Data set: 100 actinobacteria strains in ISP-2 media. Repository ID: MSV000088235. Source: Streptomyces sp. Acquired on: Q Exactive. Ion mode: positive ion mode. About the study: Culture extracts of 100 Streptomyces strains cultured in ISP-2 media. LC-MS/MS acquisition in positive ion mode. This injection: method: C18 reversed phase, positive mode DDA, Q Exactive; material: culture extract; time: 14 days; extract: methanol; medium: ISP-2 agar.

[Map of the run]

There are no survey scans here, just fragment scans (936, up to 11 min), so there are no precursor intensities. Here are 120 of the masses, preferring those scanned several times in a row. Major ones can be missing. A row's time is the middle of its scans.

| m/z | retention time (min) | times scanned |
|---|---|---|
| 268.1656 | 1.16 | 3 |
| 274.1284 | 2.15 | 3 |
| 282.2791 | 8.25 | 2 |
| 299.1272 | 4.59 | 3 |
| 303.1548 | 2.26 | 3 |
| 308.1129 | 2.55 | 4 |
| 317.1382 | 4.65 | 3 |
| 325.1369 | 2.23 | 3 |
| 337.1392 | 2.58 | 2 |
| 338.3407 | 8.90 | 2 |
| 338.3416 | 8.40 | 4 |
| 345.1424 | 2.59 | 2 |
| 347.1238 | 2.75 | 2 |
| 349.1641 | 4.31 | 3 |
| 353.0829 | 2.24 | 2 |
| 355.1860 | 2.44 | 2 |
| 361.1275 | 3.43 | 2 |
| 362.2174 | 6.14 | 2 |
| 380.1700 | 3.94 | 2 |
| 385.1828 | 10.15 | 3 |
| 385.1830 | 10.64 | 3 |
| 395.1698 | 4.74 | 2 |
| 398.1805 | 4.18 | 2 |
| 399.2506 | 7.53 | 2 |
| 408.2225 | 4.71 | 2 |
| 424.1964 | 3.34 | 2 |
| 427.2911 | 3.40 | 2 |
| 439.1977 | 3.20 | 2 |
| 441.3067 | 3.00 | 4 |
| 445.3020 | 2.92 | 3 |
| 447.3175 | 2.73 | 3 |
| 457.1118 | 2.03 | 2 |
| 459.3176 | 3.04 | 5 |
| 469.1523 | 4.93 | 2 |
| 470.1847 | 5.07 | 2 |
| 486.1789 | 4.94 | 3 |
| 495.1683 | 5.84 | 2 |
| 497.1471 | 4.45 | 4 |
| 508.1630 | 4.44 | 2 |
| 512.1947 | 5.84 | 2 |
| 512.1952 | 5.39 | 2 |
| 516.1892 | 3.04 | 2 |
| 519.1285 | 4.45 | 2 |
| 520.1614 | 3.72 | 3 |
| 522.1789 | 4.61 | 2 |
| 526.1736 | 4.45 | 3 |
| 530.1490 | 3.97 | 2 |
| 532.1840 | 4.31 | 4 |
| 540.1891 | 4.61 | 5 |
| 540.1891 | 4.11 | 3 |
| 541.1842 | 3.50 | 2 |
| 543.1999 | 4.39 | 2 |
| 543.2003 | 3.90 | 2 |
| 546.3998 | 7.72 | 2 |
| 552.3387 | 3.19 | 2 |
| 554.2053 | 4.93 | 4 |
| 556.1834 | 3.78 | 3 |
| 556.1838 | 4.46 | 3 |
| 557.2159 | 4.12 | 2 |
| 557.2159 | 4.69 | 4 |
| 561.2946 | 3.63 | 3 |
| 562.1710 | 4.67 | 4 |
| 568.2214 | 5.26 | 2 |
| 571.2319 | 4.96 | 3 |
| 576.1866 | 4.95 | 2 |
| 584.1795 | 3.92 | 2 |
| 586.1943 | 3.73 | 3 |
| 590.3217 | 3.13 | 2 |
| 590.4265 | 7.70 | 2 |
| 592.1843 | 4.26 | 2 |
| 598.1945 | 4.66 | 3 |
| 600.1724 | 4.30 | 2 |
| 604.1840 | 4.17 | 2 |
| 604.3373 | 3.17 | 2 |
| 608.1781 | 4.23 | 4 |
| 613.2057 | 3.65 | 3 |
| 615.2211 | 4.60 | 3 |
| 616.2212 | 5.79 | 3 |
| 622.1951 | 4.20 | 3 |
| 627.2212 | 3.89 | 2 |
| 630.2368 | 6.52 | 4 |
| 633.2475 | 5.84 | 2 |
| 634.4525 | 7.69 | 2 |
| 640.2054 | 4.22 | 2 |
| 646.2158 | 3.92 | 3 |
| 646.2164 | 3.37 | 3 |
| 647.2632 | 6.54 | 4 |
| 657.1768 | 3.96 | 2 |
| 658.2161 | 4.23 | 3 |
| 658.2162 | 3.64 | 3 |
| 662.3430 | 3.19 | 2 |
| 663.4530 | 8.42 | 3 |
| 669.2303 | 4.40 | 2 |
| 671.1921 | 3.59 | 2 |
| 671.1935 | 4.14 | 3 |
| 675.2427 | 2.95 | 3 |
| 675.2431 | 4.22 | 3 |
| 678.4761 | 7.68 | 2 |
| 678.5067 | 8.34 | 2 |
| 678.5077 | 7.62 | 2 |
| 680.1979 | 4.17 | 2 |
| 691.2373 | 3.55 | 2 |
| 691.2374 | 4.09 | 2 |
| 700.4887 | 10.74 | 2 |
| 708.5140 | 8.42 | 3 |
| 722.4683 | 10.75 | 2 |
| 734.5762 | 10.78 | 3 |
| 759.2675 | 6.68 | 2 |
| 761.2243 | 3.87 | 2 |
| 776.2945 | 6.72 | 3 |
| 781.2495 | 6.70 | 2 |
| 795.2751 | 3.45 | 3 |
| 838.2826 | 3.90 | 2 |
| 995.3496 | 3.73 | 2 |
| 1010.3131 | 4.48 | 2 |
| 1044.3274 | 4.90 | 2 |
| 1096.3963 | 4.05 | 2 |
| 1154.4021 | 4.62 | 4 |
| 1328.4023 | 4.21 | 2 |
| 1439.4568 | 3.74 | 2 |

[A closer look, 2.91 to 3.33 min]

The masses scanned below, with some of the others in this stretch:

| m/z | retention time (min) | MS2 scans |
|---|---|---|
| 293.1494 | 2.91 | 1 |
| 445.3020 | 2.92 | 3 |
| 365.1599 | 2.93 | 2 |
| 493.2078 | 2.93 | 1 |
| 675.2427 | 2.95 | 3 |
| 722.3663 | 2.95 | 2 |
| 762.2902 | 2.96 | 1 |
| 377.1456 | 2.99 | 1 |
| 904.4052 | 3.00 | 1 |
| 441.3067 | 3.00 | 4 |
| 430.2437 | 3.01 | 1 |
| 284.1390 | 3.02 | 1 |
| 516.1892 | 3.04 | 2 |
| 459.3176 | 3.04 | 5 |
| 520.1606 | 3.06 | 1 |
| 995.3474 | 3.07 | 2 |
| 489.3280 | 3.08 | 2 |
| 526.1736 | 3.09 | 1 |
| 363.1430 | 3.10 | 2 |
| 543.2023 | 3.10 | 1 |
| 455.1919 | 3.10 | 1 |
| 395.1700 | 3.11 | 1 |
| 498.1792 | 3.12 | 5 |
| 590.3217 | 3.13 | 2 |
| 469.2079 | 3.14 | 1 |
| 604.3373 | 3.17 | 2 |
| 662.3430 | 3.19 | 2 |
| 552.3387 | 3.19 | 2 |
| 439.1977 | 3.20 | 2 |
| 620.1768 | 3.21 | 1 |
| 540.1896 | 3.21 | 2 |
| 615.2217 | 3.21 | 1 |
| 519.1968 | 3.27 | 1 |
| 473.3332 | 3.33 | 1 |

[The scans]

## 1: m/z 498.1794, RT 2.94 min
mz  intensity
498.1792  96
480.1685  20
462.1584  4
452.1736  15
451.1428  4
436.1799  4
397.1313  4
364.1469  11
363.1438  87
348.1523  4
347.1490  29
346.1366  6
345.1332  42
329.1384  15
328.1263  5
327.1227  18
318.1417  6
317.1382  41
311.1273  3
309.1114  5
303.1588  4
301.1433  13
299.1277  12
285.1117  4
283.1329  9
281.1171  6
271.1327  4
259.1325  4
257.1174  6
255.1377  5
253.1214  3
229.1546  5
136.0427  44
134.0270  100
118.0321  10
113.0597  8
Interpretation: Ion C23H32NO9S+, likely [M+H]+ of C23H31NO9S; structure open.
Fragment ions:
- 113.0597 = C6H9O2+
- 118.0321 = C4H8NOS+
- 134.0270 = C4H8NO2S+
- 136.0427 = C4H10NO2S+
- 255.1377 = C17H19O2+
- 257.1174 = C16H17O3+
- 271.1327 = C17H19O3+
- 281.1171 = C18H17O3+
- 283.1329 = C18H19O3+
- 299.1277 = C18H19O4+
- 301.1433 = C18H21O4+
- 327.1227 = C19H19O5+
- 329.1384 = C19H21O5+
- 347.1490 = C19H23O6+
- 451.1428 = C22H27O8S+
- 452.1736 = C22H30NO7S+
- 480.1685 = C23H30NO8S+
- 498.1792 = C23H32NO9S+ (precursor)

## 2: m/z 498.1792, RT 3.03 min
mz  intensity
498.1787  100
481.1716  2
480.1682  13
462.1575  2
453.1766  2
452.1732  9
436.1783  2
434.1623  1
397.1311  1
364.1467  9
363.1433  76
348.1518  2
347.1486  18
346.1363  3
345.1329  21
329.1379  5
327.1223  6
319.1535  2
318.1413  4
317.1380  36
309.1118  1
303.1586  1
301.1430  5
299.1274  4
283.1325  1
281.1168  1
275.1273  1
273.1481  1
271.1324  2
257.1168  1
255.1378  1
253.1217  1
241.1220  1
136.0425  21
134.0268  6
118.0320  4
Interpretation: Ion C23H32NO9S+, likely [M+H]+ of C23H31NO9S; structure open.
Fragment ions:
- 118.0320 = C4H8NOS+
- 134.0268 = C4H8NO2S+
- 136.0425 = C4H10NO2S+
- 299.1274 = C18H19O4+
- 301.1430 = C18H21O4+
- 327.1223 = C19H19O5+
- 329.1379 = C19H21O5+
- 347.1486 = C19H23O6+
- 452.1732 = C22H30NO7S+
- 480.1682 = C23H30NO8S+
- 498.1787 = C23H32NO9S+ (precursor)

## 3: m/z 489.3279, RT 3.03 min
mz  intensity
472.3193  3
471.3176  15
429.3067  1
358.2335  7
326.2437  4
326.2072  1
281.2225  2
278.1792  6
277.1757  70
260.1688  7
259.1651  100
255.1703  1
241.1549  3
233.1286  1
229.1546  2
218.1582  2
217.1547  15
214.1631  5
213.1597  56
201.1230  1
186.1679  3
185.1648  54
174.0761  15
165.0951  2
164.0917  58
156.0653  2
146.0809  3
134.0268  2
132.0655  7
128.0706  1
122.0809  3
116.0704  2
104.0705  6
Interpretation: Ion C23H45N4O7+, likely [M+H]+ of C23H44N4O7; structure open.
Fragment ions:
- 104.0705 = C4H10NO2+
- 132.0655 = C5H10NO3+
- 164.0917 = C6H14NO4+
- 174.0761 = C7H12NO4+
- 185.1648 = C10H21N2O+
- 213.1597 = C11H21N2O2+
- 217.1547 = C10H21N2O3+
- 259.1651 = C12H23N2O4+
- 277.1757 = C12H25N2O5+
- 358.2335 = C17H32N3O5+
- 471.3176 = C23H43N4O6+

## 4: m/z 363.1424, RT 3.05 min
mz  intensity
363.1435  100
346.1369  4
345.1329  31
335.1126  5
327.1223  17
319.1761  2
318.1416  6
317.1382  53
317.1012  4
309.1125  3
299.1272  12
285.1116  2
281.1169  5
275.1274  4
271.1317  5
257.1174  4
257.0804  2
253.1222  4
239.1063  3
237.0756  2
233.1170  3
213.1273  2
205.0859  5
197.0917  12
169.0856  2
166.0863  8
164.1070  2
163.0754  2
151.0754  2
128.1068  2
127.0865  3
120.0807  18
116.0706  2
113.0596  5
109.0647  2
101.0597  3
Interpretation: Neutral losses: 2 H2O to 327.1223, CH2O2 + H2O to 299.1272. Low-mass fragments fit 120.0807 C8H10N+. Often a marker: 120.0807 (phenylalanine immonium); isomers are possible. Ranked ion formulas (unconfirmed): C18H20N4NaO3+, score 0.17. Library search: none.

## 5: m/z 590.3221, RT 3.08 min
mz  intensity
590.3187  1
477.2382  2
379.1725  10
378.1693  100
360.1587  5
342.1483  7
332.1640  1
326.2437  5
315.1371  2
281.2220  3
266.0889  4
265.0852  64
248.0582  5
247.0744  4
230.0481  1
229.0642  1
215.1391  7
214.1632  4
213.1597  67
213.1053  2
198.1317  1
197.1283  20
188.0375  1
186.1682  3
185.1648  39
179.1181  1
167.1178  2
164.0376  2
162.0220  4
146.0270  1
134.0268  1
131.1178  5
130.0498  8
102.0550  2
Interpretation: Ion C26H48N5O8S+, likely [M+H]+ of C26H47N5O8S; structure open.
Fragment ions:
- 130.0498 = C5H8NO3+
- 131.1178 = C6H15N2O+
- 185.1648 = C10H21N2O+
- 197.1283 = C10H17N2O2+
- 213.1597 = C11H21N2O2+
- 215.1391 = C10H19N2O3+
- 248.0582 = C9H14NO5S+
- 326.2437 = C17H32N3O3+
- 342.1483 = C15H24N3O4S+
- 360.1587 = C15H26N3O5S+
- 378.1693 = C15H28N3O6S+
- 590.3187 = C26H48N5O8S+ (precursor)

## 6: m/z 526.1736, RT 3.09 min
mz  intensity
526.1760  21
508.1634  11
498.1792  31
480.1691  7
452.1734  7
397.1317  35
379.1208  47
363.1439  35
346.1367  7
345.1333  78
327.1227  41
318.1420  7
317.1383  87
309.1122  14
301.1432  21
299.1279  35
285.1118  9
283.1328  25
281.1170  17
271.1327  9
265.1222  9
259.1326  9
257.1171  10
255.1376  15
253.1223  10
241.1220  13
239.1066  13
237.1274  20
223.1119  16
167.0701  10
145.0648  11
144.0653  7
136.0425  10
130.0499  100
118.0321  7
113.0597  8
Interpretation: Neutral losses: H2O to 508.1634, CO to 498.1792, C5H7NO3 to 397.1317. Low-mass fragments fit 144.0653 C6H10NO3+, 130.0499 C5H8NO3+. Ranked ion formulas (unconfirmed): C24H32NO10S+, score 0.31. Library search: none.

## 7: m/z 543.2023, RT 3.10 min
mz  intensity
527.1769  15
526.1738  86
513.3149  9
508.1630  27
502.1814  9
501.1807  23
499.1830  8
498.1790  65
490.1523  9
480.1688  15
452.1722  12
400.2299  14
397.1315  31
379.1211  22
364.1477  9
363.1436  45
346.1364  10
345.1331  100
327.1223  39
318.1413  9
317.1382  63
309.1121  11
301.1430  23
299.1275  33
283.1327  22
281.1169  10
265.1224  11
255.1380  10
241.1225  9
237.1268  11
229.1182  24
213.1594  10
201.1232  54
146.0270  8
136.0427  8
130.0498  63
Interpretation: Best ion formula, uncertain: C24H35N2O10S+.
Fragment ions:
- 130.0498 = C5H8NO3+
- 136.0427 = C4H10NO2S+
- 146.0270 = C5H8NO2S+
- 201.1232 = C9H17N2O3+
- 213.1594 = C11H21N2O2+
- 229.1182 = C10H17N2O4+
- 309.1121 = C11H21N2O6S+
- 379.1211 = C19H23O6S+
- 397.1315 = C19H25O7S+
- 452.1722 = C22H30NO7S+
- 480.1688 = C23H30NO8S+
- 490.1523 = C24H28NO8S+
- 498.1790 = C23H32NO9S+
- 501.1807 = C23H33O10S+
- 508.1630 = C24H30NO9S+
- 526.1738 = C24H32NO10S+

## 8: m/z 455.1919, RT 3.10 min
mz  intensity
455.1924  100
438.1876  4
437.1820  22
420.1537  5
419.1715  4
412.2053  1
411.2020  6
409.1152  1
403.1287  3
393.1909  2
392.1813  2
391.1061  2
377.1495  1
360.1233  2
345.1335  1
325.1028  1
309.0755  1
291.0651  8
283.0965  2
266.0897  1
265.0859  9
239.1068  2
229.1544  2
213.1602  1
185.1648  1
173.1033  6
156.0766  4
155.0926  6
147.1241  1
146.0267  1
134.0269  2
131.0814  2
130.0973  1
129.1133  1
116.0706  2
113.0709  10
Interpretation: Neutral losses: H2O to 437.1820, H2O + NH3 to 420.1537, 2 H2O to 419.1715, CO2 to 411.2020. Ranked ion formulas (unconfirmed): C23H27N4O6+, score 0.72. Top candidate: [M+H]+ of C23H26N4O6. Under C23H27N4O6+: assigned ions: 437.1820 C23H25N4O5+, 420.1537 C23H22N3O5+, 419.1715 C23H23N4O4+, 411.2020 C22H27N4O4+, 393.1909 C22H25N4O3+, 377.1495 C22H21N2O4+, 360.1233 C22H18NO4+, 291.0651 C18H11O4+, 283.0965 C17H15O4+, 265.0859 C17H13O3+, 239.1068 C16H15O2+, 229.1544 C11H21N2O3+, 213.1602 C11H21N2O2+, 173.1033 C6H13N4O2+, 156.0766 C6H10N3O2+, 155.0926 C6H11N4O+, 147.1241 C5H15N4O+, 131.0814 C5H11N2O2+, 130.0973 C5H12N3O+, 129.1133 C5H13N4+, 116.0706 C5H10NO2+, 113.0709 C5H9N2O+. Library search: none.

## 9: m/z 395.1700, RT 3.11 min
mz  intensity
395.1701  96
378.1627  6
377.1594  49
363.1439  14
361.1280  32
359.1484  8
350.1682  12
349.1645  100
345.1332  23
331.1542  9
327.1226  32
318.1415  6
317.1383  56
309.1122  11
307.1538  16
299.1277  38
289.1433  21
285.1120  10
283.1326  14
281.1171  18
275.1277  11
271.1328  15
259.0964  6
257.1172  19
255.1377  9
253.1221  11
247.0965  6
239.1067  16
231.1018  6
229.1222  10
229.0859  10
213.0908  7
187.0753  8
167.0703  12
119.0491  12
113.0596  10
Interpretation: The ion is C20H27O8+.
Fragment ions:
- 113.0596 = C6H9O2+
- 119.0491 = C8H7O+
- 167.0703 = C9H11O3+
- 187.0753 = C12H11O2+
- 213.0908 = C14H13O2+
- 229.0859 = C14H13O3+
- 229.1222 = C15H17O2+
- 231.1018 = C14H15O3+
- 247.0965 = C14H15O4+
- 253.1221 = C17H17O2+
- 255.1377 = C17H19O2+
- 257.1172 = C16H17O3+
- 259.0964 = C15H15O4+
- 271.1328 = C17H19O3+
- 275.1277 = C16H19O4+
- 281.1171 = C18H17O3+
- 283.1326 = C18H19O3+
- 285.1120 = C17H17O4+
- 289.1433 = C17H21O4+
- 299.1277 = C18H19O4+
- 307.1538 = C17H23O5+
- 309.1122 = C19H17O4+
- 327.1226 = C19H19O5+
- 331.1542 = C19H23O5+
- 349.1645 = C19H25O6+
- 359.1484 = C20H23O6+
- 361.1280 = C19H21O7+
- 377.1594 = C20H25O7+
- 395.1701 = C20H27O8+ (precursor)

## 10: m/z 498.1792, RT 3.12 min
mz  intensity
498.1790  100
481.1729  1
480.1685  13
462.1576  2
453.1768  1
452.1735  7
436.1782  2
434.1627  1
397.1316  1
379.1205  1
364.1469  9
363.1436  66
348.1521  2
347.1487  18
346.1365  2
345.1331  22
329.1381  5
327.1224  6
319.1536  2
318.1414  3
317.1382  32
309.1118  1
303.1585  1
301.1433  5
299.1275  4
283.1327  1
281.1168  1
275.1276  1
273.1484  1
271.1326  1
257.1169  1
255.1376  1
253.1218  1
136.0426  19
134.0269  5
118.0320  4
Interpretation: Ion C23H32NO9S+, likely [M+H]+ of C23H31NO9S; structure open.
Fragment ions:
- 118.0320 = C4H8NOS+
- 134.0269 = C4H8NO2S+
- 136.0426 = C4H10NO2S+
- 299.1275 = C18H19O4+
- 301.1433 = C18H21O4+
- 327.1224 = C19H19O5+
- 329.1381 = C19H21O5+
- 347.1487 = C19H23O6+
- 452.1735 = C22H30NO7S+
- 480.1685 = C23H30NO8S+
- 498.1790 = C23H32NO9S+ (precursor)

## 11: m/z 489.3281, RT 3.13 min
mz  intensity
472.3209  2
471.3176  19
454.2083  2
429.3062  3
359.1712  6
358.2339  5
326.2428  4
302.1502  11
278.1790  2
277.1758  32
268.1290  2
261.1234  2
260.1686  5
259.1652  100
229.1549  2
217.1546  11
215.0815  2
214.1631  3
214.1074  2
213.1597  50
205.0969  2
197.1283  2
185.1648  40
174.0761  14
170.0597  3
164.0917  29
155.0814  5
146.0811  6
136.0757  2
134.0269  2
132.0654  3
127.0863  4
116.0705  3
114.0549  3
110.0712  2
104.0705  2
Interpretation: Ion C23H45N4O7+, likely [M+H]+ of C23H44N4O7; structure open.
Fragment ions:
- 127.0863 = C6H11N2O+
- 146.0811 = C6H12NO3+
- 155.0814 = C7H11N2O2+
- 164.0917 = C6H14NO4+
- 174.0761 = C7H12NO4+
- 185.1648 = C10H21N2O+
- 213.1597 = C11H21N2O2+
- 217.1546 = C10H21N2O3+
- 259.1652 = C12H23N2O4+
- 277.1758 = C12H25N2O5+
- 326.2428 = C17H32N3O3+
- 358.2339 = C17H32N3O5+
- 471.3176 = C23H43N4O6+

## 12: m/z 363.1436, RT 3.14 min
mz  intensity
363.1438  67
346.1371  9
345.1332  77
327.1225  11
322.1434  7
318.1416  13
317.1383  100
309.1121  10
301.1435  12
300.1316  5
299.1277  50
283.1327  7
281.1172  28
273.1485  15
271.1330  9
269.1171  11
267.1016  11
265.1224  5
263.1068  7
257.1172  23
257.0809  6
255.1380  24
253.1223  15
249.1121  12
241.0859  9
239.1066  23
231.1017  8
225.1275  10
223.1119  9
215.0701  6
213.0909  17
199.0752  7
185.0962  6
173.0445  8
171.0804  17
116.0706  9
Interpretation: The ion is C19H23O7+.
Fragment ions:
- 171.0804 = C12H11O+
- 173.0445 = C7H9O5+
- 185.0962 = C13H13O+
- 199.0752 = C13H11O2+
- 213.0909 = C14H13O2+
- 215.0701 = C13H11O3+
- 223.1119 = C16H15O+
- 225.1275 = C16H17O+
- 231.1017 = C14H15O3+
- 239.1066 = C16H15O2+
- 241.0859 = C15H13O3+
- 249.1121 = C14H17O4+
- 253.1223 = C17H17O2+
- 255.1380 = C17H19O2+
- 257.0809 = C15H13O4+
- 257.1172 = C16H17O3+
- 263.1068 = C18H15O2+
- 265.1224 = C18H17O2+
- 267.1016 = C17H15O3+
- 269.1171 = C17H17O3+
- 271.1330 = C17H19O3+
- 273.1485 = C17H21O3+
- 281.1172 = C18H17O3+
- 283.1327 = C18H19O3+
- 299.1277 = C18H19O4+
- 301.1435 = C18H21O4+
- 309.1121 = C19H17O4+
- 327.1225 = C19H19O5+

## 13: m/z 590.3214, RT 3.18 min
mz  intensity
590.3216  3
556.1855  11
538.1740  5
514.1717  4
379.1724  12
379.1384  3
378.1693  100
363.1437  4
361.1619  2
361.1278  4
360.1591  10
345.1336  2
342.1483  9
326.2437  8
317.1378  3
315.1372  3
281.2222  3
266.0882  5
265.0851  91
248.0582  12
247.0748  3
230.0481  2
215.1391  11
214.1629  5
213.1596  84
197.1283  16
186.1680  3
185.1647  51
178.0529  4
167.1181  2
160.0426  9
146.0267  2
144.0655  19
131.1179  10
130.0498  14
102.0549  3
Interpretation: Ion C26H48N5O8S+, likely [M+H]+ of C26H47N5O8S; structure open.
Fragment ions:
- 130.0498 = C5H8NO3+
- 131.1179 = C6H15N2O+
- 144.0655 = C6H10NO3+
- 160.0426 = C6H10NO2S+
- 185.1647 = C10H21N2O+
- 197.1283 = C10H17N2O2+
- 213.1596 = C11H21N2O2+
- 215.1391 = C10H19N2O3+
- 248.0582 = C9H14NO5S+
- 326.2437 = C17H32N3O3+
- 342.1483 = C15H24N3O4S+
- 360.1591 = C15H26N3O5S+
- 378.1693 = C15H28N3O6S+
- 590.3216 = C26H48N5O8S+ (precursor)

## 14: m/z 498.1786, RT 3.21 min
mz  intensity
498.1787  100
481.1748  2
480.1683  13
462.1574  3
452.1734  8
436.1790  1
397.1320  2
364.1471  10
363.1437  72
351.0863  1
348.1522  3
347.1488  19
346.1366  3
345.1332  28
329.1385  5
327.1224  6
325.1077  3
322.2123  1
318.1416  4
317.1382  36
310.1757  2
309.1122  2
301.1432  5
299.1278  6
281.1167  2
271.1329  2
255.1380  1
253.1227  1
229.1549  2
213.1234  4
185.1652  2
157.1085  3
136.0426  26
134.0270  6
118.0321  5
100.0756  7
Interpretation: Ion C23H32NO9S+, likely [M+H]+ of C23H31NO9S; structure open.
Fragment ions:
- 100.0756 = C5H10NO+
- 118.0321 = C4H8NOS+
- 134.0270 = C4H8NO2S+
- 136.0426 = C4H10NO2S+
- 299.1278 = C18H19O4+
- 301.1432 = C18H21O4+
- 327.1224 = C19H19O5+
- 329.1385 = C19H21O5+
- 347.1488 = C19H23O6+
- 452.1734 = C22H30NO7S+
- 480.1683 = C23H30NO8S+
- 498.1787 = C23H32NO9S+ (precursor)

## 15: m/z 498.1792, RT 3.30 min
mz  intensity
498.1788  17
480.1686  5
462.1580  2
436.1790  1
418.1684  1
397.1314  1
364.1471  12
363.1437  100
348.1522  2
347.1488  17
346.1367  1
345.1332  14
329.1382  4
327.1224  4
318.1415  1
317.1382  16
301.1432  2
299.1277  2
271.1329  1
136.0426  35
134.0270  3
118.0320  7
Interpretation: Ion C23H32NO9S+, likely [M+H]+ of C23H31NO9S; structure open.
Fragment ions:
- 118.0320 = C4H8NOS+
- 136.0426 = C4H10NO2S+
- 347.1488 = C19H23O6+
- 480.1686 = C23H30NO8S+
- 498.1788 = C23H32NO9S+ (precursor)

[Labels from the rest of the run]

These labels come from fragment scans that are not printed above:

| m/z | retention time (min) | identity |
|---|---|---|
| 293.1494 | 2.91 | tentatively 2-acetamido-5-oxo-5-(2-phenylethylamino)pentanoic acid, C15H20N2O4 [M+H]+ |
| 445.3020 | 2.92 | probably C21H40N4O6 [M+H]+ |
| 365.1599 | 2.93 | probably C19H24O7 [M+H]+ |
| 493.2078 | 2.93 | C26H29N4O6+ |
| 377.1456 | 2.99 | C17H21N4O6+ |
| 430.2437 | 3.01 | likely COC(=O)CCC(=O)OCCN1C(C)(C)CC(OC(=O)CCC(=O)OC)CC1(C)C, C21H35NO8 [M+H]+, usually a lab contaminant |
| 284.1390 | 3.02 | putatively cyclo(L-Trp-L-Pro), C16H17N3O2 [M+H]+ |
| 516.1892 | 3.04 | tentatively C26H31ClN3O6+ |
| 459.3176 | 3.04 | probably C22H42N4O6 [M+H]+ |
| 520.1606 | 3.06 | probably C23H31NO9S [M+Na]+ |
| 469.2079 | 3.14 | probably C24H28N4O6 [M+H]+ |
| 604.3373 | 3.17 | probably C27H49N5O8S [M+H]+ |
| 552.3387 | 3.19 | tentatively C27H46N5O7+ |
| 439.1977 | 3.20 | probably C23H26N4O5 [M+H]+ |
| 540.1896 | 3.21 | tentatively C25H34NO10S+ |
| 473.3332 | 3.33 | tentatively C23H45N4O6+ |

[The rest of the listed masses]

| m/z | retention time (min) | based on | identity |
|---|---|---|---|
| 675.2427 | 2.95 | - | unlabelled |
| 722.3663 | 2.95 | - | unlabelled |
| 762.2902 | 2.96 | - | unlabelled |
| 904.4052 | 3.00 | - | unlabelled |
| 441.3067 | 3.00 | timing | probably [M+H-H2O]+ of the molecule that gives 459.3176 (C22H42N4O6) |
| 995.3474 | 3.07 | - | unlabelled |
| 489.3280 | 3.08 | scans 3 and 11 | probably C23H44N4O7 [M+H]+ |
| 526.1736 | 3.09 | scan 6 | unlabelled |
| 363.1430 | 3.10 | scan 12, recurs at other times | C19H23O7+ (perhaps background, or a peak's tail) |
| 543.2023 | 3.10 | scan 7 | tentatively C24H35N2O10S+ |
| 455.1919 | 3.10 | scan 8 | unlabelled |
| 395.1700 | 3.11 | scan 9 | C20H27O8+ |
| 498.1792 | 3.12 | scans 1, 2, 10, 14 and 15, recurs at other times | probably C23H31NO9S [M+H]+ (perhaps background, or a peak's tail) |
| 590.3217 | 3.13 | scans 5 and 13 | probably C26H47N5O8S [M+H]+ |
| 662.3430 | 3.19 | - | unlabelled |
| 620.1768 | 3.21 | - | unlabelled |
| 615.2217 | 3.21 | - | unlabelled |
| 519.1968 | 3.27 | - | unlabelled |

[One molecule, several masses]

- At 3.04 min, 2 masses probably come from one molecule, C22H42N4O6: 459.3176 [M+H]+ and 441.3067 [M+H-H2O]+.